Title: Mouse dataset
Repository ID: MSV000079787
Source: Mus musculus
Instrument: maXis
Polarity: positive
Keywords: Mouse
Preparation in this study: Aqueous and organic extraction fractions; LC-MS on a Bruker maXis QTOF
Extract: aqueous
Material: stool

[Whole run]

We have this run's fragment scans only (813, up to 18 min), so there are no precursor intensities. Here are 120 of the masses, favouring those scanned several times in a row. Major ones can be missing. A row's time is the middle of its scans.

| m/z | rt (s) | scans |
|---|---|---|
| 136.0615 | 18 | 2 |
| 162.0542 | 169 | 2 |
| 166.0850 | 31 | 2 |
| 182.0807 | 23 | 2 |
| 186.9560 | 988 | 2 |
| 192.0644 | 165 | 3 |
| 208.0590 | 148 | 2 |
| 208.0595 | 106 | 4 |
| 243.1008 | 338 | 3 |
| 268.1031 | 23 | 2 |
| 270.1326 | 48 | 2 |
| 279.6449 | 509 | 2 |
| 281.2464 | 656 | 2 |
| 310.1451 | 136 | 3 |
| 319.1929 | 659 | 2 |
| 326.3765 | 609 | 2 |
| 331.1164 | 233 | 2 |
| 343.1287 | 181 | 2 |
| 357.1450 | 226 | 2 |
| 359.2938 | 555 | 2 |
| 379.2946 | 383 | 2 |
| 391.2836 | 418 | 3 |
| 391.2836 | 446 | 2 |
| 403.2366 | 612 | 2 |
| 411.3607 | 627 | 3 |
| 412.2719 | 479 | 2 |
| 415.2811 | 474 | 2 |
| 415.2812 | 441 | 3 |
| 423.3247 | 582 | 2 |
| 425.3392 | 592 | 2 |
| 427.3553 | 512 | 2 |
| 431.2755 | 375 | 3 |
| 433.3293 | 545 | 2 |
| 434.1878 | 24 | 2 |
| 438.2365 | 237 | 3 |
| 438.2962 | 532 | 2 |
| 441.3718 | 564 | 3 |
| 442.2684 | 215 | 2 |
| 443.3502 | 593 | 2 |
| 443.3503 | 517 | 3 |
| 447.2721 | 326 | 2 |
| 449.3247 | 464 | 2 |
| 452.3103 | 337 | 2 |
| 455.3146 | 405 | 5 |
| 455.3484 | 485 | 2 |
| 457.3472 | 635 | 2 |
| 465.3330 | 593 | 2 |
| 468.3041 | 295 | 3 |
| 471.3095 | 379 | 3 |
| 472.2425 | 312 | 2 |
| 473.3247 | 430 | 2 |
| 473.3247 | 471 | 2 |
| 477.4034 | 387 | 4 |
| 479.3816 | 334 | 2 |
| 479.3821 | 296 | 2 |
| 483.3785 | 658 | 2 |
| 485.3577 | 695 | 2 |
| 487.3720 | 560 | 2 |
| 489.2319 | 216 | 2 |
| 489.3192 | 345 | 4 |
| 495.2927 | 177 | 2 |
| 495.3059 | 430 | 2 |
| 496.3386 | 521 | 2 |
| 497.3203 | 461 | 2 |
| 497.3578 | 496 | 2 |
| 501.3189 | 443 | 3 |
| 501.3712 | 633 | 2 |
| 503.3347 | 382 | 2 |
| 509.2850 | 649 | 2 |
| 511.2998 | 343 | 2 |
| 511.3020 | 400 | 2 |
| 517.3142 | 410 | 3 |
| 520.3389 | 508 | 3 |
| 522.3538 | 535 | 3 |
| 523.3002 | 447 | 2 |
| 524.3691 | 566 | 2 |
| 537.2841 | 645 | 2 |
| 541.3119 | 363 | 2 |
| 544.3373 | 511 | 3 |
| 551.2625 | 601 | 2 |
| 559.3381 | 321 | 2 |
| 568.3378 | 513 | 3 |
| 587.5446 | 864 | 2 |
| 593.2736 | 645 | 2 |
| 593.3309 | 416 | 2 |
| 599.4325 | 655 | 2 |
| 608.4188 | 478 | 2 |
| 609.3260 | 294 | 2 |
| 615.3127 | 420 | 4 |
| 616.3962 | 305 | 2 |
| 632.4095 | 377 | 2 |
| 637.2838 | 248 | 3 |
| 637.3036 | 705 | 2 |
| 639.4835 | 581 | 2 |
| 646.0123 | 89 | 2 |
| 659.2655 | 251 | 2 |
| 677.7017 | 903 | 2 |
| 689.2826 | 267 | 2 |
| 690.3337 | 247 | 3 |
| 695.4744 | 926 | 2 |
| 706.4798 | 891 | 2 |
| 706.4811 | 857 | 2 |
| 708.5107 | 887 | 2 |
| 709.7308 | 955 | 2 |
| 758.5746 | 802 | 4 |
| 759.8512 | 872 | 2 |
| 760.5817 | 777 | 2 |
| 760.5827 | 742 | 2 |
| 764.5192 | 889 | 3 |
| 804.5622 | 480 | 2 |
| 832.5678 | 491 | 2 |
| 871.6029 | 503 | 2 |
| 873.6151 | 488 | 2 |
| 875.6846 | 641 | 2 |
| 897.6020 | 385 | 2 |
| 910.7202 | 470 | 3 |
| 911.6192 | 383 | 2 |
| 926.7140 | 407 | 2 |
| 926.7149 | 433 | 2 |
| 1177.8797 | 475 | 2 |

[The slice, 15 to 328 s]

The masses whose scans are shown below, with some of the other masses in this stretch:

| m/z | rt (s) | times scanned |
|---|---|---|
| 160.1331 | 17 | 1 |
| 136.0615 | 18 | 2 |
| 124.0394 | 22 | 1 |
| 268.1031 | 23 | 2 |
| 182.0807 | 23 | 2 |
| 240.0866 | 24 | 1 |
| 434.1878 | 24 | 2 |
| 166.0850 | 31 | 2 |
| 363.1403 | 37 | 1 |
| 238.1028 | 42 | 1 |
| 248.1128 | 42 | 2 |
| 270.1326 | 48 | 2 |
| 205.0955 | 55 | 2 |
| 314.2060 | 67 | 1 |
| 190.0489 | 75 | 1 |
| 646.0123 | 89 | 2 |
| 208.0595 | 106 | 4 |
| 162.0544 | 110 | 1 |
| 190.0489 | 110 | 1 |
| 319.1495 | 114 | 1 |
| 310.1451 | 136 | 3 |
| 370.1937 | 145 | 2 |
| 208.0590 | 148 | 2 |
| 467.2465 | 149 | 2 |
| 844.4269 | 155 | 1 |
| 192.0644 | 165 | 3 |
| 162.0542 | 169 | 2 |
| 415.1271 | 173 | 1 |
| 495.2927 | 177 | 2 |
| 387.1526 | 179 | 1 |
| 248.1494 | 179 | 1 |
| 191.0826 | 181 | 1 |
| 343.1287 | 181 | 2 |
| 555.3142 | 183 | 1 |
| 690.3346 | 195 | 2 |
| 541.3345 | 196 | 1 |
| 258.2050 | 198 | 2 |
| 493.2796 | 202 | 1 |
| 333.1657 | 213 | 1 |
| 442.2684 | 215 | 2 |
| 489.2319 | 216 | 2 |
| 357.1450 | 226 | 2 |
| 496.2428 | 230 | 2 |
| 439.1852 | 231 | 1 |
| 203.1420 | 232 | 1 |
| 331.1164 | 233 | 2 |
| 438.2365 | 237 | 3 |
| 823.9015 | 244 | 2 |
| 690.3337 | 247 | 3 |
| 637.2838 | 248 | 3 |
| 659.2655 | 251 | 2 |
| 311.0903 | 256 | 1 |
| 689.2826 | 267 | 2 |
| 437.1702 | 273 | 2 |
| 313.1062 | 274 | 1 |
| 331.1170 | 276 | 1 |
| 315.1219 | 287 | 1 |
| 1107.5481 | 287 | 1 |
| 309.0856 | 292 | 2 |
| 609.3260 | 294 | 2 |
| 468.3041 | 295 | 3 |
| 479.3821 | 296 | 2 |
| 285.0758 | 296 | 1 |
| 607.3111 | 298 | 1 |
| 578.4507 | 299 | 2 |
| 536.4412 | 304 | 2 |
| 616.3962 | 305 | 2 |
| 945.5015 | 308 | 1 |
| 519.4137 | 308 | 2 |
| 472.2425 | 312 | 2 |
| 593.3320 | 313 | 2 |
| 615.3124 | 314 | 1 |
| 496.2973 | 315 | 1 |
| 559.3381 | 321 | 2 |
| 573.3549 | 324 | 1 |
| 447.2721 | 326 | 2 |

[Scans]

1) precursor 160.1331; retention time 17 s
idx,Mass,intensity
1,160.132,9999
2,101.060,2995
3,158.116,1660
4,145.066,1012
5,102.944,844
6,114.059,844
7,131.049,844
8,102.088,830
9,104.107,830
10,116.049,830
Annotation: Tentative composition C8H18NO2+.

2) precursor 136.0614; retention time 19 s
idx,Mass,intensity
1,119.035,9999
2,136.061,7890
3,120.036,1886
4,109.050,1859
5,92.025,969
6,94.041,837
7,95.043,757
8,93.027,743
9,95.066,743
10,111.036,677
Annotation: Composition C5H6N5+; not identified further. A better scan would help confirm this.
Peak assignments: 136.061: precursor; 119.035: C5H3N4+ loss of NH3; 109.050: C4H5N4+ loss of HCN; 92.025: C4H2N3+ loss of CH4N2

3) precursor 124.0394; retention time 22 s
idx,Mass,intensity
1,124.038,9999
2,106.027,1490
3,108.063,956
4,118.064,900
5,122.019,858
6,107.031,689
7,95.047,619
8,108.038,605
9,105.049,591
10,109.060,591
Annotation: Composition C6H6NO2+; not identified further. A better scan would help confirm this.

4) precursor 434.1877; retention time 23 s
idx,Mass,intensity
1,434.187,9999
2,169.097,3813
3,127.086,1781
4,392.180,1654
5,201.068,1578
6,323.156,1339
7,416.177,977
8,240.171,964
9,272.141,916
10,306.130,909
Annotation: C17H32N5O4S2+; most likely C17H31N5O4S2 as [M+H]+. No structure assigned. A better scan would help confirm this.
Peak assignments: 434.187: precursor; 416.177: C17H30N5O3S2+ loss of H2O; 323.156: C12H27N4O2S2+ loss of C5H5NO2; 306.130: C12H24N3O2S2+ loss of C5H8N2O2; 272.141: C12H22N3O2S+ loss of C5H10N2O2S; 169.097: C8H13N2O2+; 127.086: C6H11N2O+

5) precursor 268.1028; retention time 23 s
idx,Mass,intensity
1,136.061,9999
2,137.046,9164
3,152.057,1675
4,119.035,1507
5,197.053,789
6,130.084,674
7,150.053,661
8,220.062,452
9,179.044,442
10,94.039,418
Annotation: [M+H]+ of C10H13N5O4; best candidate, uncertain: Adenosine, Nc1ncnc2c1ncn2C1OC(CO)C(O)C1O. Likely class: Purine nucleosides.
Ranked candidates for C10H13N5O4 [M+H]+: Adenosine, Nc1ncnc2c1ncn2C1OC(CO)C(O)C1O 62%; 2'-Deoxyguanosine, N=c1nc(O)c2ncn(C3CC(O)C(CO)O3)c2[nH]1 3%; other 35%
Peak assignments: 179.044: C8H7N2O3+ loss of C2H7N3O; 152.057: C7H8N2O2+•; 150.053: C8H8NO2+ loss of C2H6N4O2; 137.046: C5H5N4O+ loss of C5H9NO3; 136.061: C5H6N5+ loss of C5H8O4; 119.035: C5H3N4+ loss of C5H11NO4; 94.039: C4H4N3+ loss of C6H10N2O4

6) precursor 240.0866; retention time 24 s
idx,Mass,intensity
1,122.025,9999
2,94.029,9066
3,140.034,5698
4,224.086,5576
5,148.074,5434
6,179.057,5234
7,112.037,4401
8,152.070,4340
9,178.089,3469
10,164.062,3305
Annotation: Tentative composition C11H14NO5+.

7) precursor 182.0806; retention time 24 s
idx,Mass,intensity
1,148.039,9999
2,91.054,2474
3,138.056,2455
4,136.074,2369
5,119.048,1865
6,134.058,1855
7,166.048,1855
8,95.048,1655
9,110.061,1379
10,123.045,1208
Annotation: C9H12NO3+; most likely C9H11NO3 as [M+H]+. No structure assigned.
Ranked candidates for C9H11NO3 [M+H]+: Tyrosine, NC(Cc1ccc(O)cc1)C(=O)O 10%; 4,6,7-Trihydroxy-1,2,3,4-tetrahydroisoquinoline, Oc1cc2c(cc1O)C(O)CNC2 3%; other 87%
Peak assignments: 166.048: C8H8NO3+ loss of CH4; 148.039: C8H6NO2+; 119.048: C8H7O+ loss of CH5NO2; 95.048: C6H7O+ loss of C3H5NO2; 91.054: C7H7+ loss of C2H5NO3

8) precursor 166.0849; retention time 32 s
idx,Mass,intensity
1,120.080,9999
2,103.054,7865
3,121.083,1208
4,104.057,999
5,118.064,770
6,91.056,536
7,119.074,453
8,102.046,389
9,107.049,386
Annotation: [M+H]+ of C9H11NO2; best candidate, uncertain: Phenylalanine, NC(Cc1ccccc1)C(=O)O. A better scan would help confirm this.
Ranked candidates for C9H11NO2 [M+H]+: Phenylalanine, NC(Cc1ccccc1)C(=O)O 55%; other 45%
Peak assignments: 120.080: C8H10N+ loss of CH2O2; 103.054: C8H7+ loss of CH5NO2

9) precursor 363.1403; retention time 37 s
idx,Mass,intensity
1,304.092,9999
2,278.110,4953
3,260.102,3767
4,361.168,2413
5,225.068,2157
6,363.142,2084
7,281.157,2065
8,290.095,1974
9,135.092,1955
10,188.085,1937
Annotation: Unknown.

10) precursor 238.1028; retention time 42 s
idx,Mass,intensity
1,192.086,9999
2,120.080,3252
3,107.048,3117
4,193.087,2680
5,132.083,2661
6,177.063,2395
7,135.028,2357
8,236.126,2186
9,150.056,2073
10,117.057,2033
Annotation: No confident match or formula.

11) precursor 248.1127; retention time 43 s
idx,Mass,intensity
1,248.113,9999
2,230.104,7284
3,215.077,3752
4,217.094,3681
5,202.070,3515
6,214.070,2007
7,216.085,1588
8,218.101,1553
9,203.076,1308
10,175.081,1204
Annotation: Neutral losses: CH2O to 218.101, CH4O to 216.085, C2H6O to 202.070.

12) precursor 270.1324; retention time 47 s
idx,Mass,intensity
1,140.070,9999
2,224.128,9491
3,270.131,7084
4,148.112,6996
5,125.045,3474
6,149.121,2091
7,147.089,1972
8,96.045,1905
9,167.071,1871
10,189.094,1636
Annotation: Tentative composition C13H20NO5+.
Peak assignments: 270.131: precursor; 224.128: C12H18NO3+ loss of CH2O2; 167.071: C12H9N+•; 148.112: C10H14N+ loss of C3H6O5; 140.070: C7H10NO2+ loss of C6H10O3; 125.045: C3H9O5+ loss of C10H11N; 96.045: C5H6NO+ loss of C8H14O4

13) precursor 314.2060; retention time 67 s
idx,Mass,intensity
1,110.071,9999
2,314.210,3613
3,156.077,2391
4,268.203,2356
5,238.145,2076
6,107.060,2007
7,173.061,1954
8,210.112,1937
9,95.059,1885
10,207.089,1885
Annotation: Tentative composition C15H28N3O4+. The call may need more than this one scan.

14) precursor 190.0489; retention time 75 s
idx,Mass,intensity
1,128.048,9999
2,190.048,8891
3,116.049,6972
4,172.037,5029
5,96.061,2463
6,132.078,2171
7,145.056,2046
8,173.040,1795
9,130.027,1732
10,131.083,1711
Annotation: C10H8NO3+; most likely C10H7NO3 as [M+H]+. No structure assigned. Some main peaks are unassigned, so the spectrum may be mixed.

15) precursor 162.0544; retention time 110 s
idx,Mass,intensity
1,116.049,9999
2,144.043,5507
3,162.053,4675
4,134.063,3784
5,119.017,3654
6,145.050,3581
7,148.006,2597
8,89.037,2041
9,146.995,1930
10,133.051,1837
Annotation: Composition C9H8NO2+; not identified further. Possibly formed in the source.

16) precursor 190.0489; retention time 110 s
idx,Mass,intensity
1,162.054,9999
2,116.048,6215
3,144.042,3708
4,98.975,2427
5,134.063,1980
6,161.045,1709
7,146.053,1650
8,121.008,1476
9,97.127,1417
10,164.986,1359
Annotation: C10H8NO3+; most likely C10H7NO3 as [M+H]+. No structure assigned. Some main peaks are unassigned, so the spectrum may be mixed.

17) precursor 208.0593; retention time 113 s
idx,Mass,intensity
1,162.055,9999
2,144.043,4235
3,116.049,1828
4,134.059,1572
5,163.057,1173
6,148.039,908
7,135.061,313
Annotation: C10H10NO4+; most likely C10H9NO4 as [M+H]+. No structure assigned.
Ranked candidates for C10H9NO4 [M+H]+: 2-(7-hydroxy-2-oxo-1,3-dihydroindol-3-yl)acetic acid, O=C(O)CC1C(=O)Nc2c(O)cccc21 14%; 2-(6-hydroxy-2-oxo-1,3-dihydroindol-3-yl)acetic acid, O=C(O)CC1C(=O)Nc2cc(O)ccc21 5%; 2-(5-hydroxy-2-oxo-1,3-dihydroindol-3-yl)acetic acid, O=C(O)CC1C(=O)Nc2ccc(O)cc21 (in silico) 3%; other 78%
Peak assignments: 162.055: C9H8NO2+ loss of CH2O2; 148.039: C8H6NO2+ loss of C2H4O2; 144.043: C9H6NO+ loss of CH2O2 + H2O; 134.059: C8H8NO+ loss of C2H2O3; 116.049: C8H6N+ loss of C2H4O4

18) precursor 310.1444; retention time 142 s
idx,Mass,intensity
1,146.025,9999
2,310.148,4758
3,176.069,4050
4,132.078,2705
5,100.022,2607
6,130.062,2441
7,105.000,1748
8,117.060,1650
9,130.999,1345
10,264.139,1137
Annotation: Neutral losses: CH2O2 to 264.139. Candidate ion formulas, none certain: C16H21FNO4+ 0.79. The first would be C16H20FNO4 as [M+H]+. Under C16H21FNO4+: fragment formulas: 264.139 C15H19FNO2+, 176.069 C10H10NO2+, 146.025 C5H5FNO3+.

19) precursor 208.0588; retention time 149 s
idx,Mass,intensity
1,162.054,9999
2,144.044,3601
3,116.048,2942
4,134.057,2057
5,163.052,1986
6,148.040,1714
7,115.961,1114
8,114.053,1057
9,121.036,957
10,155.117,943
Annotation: Composition C10H10NO4+; not identified further. A better scan would help confirm this.
Peak assignments: 162.054: C9H8NO2+ loss of CH2O2; 144.044: C9H6NO+ loss of CH2O2 + H2O

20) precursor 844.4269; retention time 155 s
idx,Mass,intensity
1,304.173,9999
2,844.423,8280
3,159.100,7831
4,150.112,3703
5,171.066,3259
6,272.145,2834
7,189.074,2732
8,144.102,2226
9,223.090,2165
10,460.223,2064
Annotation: Small ions: 150.112 C6H16NO3+, 144.102 C7H14NO2+.

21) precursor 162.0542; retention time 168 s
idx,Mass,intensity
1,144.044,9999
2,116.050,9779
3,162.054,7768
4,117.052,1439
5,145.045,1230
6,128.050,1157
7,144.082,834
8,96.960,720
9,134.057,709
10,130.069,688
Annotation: C9H8NO2+; most likely C9H7NO2 as [M+H]+. No structure assigned.
Ranked candidates for C9H7NO2 [M+H]+: 2,8-Quinolinediol, O=c1ccc2cccc(O)c2[nH]1 14%; 3-hydroxy-1H-quinolin-2-one, O=c1[nH]c2ccccc2cc1O 4%; Indole-3-carboxylic acid, O=C(O)c1c[nH]c2ccccc12 4%; other 78%
Peak assignments: 162.054: precursor; 144.044: C9H6NO+ loss of H2O; 116.050: C8H6N+ loss of CH2O2

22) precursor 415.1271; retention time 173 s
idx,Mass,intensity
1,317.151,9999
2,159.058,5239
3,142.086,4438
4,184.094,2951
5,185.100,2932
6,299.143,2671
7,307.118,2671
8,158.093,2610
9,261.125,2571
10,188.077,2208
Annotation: Neutral losses: H3PO4 to 317.151. Small ions: 142.086 C7H12NO2+.

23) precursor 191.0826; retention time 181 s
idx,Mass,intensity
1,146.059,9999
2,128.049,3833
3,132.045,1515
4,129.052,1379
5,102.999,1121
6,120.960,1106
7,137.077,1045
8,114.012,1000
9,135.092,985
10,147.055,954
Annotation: Small ions: 128.049 C9H6N+.

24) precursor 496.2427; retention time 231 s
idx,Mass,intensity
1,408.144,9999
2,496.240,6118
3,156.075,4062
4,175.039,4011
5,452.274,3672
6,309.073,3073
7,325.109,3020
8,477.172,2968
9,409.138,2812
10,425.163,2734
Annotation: Tentative composition C27H34N3O6+.

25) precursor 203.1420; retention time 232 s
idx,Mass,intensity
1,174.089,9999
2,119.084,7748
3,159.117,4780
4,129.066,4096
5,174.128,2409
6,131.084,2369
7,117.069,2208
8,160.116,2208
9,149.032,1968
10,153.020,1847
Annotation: C14H19O+; most likely C14H18O as [M+H]+. No structure assigned. Some main peaks are unassigned, so the spectrum may be mixed.

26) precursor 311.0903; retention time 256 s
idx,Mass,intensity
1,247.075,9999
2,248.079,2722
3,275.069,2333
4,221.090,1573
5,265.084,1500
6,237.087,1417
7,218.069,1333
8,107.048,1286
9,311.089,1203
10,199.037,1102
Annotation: Composition C18H15O5+; not identified further.
Peak assignments: 311.089: precursor; 275.069: C18H11O3+ loss of 2 H2O; 265.084: C17H13O3+ loss of CH2O2; 247.075: C17H11O2+ loss of CH2O2 + H2O; 199.037: C12H7O3+ loss of C6H8O2; 107.048: C7H7O+

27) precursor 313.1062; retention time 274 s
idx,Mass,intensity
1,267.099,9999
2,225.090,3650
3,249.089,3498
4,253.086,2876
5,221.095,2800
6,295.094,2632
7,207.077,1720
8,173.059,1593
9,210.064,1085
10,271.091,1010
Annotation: C18H17O5+; most likely C18H16O5 as [M+H]+. No structure assigned.
Peak assignments: 295.094: C18H15O4+ loss of H2O; 267.099: C17H15O3+ loss of CH2O2; 253.086: C16H13O3+ loss of C2H4O2; 249.089: C17H13O2+ loss of CH2O2 + H2O; 225.090: C15H13O2+ loss of C3H4O3; 221.095: C16H13O+ loss of C2H4O4; 173.059: C11H9O2+ loss of C7H8O3

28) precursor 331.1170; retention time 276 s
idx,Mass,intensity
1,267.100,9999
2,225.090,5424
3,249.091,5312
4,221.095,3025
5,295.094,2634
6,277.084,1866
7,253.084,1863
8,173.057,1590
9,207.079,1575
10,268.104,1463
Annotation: C18H19O6+; most likely C18H18O6 as [M+H]+. No structure assigned.
Peak assignments: 295.094: C18H15O4+ loss of 2 H2O; 277.084: C18H13O3+ loss of 3 H2O; 267.100: C17H15O3+ loss of CH2O2 + H2O; 253.084: C16H13O3+ loss of C2H6O3; 225.090: C15H13O2+ loss of C3H6O4; 221.095: C16H13O+ loss of C2H6O5; 207.079: C15H11O+ loss of C3H8O5

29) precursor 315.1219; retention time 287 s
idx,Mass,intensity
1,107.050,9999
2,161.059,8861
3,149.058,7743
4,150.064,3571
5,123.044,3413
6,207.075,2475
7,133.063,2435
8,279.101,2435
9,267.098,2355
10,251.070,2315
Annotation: Neutral losses: 2 H2O to 279.101. Small ions: 123.044 C7H7O2+.

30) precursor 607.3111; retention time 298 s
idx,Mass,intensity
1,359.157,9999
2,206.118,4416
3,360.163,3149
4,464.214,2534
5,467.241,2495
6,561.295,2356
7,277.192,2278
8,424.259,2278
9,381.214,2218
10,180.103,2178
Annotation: Tentative composition C33H43N4O7+. The call may need more than this one scan.
Peak assignments: 467.241: C28H35O6+ loss of C5H8N4O; 464.214: C26H30N3O5+ loss of C7H13NO2; 359.157: C19H23N2O5+; 277.192: C21H25+

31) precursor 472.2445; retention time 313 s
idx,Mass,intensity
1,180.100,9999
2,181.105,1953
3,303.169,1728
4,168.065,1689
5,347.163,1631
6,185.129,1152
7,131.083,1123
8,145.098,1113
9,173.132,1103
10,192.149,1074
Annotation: Small ions: 173.132 C13H17+, 168.065 C8H10NO3+.

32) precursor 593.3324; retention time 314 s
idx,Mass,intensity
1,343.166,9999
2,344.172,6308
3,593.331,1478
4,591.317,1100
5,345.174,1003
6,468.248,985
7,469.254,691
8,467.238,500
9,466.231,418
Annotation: C33H45N4O6+; most likely C33H44N4O6 as [M+H]+. No structure assigned. Likely class: Tetrapyrroles and derivatives.
Ranked candidates for C33H44N4O6 [M+H]+: CCC1=C(C)C(=O)NC1CC1=NC(=Cc2[nH]c(CC3NC(=O)C(CC)C3C)c(C)c2CCC(=O)O)C(CCC(=O)O)=C1C (in silico) 12%; CCC=C(C)C(Cc1[nH]c(C=C2N=C(CC3NC(=O)C(C)=C3CC)C(C)=C2CCC(=O)O)c(CCC(=O)O)c1C)NC=O 4%; other 84%
Peak assignments: 593.331: precursor; 468.248: C26H34N3O5+ loss of C7H11NO; 466.231: C26H32N3O5+ loss of C7H13NO; 344.172: C19H24N2O4+•

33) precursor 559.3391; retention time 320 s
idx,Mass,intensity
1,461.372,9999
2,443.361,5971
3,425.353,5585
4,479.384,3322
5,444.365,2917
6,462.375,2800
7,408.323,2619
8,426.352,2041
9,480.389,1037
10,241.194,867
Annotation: C28H51N2O7S+; most likely C28H50N2O7S as [M+H]+. No structure assigned. Likely class: Steroids and steroid derivatives.
Ranked candidates for C28H50N2O7S [M+H]+: CC(CCC(=O)NCCCCN)C1CCC2C3C(O)CC4CC(OS(=O)(=O)O)CCC4(C)C3CC(O)C12C (in silico) 17%; CC(CCC(=O)NCCCCN)C1CCC2C3C(O)CC4CC(O)CCC4(C)C3CC(OS(=O)(=O)O)C12C (in silico) 4%; CC(CCC(=O)NCCCCN)C1CCC2C3C(OS(=O)(=O)O)CC4CC(O)CCC4(C)C3CC(O)C12C (in silico) 3%; other 76%
Peak assignments: 479.384: C28H51N2O4+ loss of SO3; 461.372: C28H49N2O3+ loss of H2O4S; 425.353: C25H49N2OS+ loss of C3H2O6; 408.323: C25H44O4+•; 241.194: C18H25+

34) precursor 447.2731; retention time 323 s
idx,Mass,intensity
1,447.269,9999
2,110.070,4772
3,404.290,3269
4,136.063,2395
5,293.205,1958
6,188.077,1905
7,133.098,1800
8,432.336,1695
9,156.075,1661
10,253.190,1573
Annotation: Small ions: 156.075 C6H10N3O2+, 110.070 C5H8N3+. Commonly read as 110.070 (histidine immonium), though other structures fit.

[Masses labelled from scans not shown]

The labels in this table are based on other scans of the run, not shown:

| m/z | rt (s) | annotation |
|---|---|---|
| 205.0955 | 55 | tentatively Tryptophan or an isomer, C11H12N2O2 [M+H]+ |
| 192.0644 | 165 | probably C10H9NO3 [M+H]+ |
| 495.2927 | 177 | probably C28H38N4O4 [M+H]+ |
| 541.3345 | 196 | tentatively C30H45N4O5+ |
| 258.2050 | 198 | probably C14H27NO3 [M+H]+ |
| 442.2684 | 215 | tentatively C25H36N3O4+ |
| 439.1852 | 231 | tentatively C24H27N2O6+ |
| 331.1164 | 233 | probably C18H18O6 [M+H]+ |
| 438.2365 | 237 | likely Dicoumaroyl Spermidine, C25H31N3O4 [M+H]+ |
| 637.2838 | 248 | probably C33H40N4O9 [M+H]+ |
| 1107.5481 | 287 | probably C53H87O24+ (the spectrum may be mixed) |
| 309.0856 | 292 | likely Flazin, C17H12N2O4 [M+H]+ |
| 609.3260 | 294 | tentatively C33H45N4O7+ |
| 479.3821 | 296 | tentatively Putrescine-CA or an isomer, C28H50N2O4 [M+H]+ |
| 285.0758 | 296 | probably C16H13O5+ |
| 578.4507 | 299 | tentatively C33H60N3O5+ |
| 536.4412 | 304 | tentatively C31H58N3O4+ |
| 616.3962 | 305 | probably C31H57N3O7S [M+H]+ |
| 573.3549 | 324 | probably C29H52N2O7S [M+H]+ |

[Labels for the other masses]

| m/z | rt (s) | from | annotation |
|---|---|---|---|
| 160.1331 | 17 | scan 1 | tentatively C8H18NO2+ |
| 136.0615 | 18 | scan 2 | probably C5H6N5+ |
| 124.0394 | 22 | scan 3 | probably C6H6NO2+ |
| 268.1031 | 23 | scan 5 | tentatively Adenosine, C10H13N5O4 [M+H]+ |
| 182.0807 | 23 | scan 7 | probably C9H11NO3 [M+H]+ |
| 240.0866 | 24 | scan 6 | tentatively C11H14NO5+ |
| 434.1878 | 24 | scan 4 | probably C17H31N5O4S2 [M+H]+ |
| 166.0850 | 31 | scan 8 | tentatively Phenylalanine, C9H11NO2 [M+H]+ |
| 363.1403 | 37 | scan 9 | not assigned |
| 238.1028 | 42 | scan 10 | not assigned |
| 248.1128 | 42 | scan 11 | not assigned |
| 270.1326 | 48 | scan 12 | tentatively C13H20NO5+ |
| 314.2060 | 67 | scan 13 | tentatively C15H28N3O4+ |
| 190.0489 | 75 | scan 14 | probably C10H7NO3 [M+H]+ (the spectrum may be mixed) |
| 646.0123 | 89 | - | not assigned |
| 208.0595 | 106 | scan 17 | probably C10H9NO4 [M+H]+ |
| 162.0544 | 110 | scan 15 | probably C9H8NO2+ |
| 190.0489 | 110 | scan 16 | probably C10H7NO3 [M+H]+ (the spectrum may be mixed) |
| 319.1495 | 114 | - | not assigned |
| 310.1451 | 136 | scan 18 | not assigned |
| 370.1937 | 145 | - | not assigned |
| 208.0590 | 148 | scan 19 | probably C10H10NO4+ |
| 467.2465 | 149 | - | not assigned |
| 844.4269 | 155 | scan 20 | not assigned |
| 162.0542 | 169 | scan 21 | probably C9H7NO2 [M+H]+ |
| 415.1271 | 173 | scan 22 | not assigned |
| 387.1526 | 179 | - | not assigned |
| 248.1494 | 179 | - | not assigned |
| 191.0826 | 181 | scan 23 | not assigned |
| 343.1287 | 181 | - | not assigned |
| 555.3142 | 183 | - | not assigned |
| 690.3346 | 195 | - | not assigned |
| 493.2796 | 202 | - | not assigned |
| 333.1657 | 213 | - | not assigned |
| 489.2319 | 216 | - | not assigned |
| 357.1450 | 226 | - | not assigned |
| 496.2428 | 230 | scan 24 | tentatively C27H34N3O6+ |
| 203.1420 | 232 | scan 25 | probably C14H18O [M+H]+ (the spectrum may be mixed) |
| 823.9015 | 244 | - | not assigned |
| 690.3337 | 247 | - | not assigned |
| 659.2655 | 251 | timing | probably [M+Na]+ of the molecule that gives 637.2838 (C33H40N4O9) |
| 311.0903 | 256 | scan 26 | C18H15O5+ |
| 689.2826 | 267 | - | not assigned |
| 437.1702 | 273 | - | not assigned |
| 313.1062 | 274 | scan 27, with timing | probably [M+H-H2O]+ of the molecule that gives 331.1170 (C18H18O6) |
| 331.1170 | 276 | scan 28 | probably C18H18O6 [M+H]+ |
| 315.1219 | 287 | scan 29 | not assigned |
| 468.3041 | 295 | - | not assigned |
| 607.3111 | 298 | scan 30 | tentatively C33H43N4O7+ |
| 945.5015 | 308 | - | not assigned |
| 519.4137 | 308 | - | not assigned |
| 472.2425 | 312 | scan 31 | not assigned |
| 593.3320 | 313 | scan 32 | probably C33H44N4O6 [M+H]+ |
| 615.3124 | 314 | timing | probably [M+Na]+ of the molecule that gives 593.3320 (C33H44N4O6) |
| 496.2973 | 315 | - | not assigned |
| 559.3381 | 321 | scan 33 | probably C28H50N2O7S [M+H]+ |
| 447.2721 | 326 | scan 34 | not assigned |

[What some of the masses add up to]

- At 248 s, 2 masses probably come from one molecule, C33H40N4O9: 637.2838 [M+H]+ and 659.2655 [M+Na]+.
- At 276 s, 2 masses probably come from one molecule, C18H18O6: 331.1170 [M+H]+ and 313.1062 [M+H-H2O]+.
- At 313 s, 2 masses probably come from one molecule, C33H44N4O6: 593.3320 [M+H]+ and 615.3124 [M+Na]+.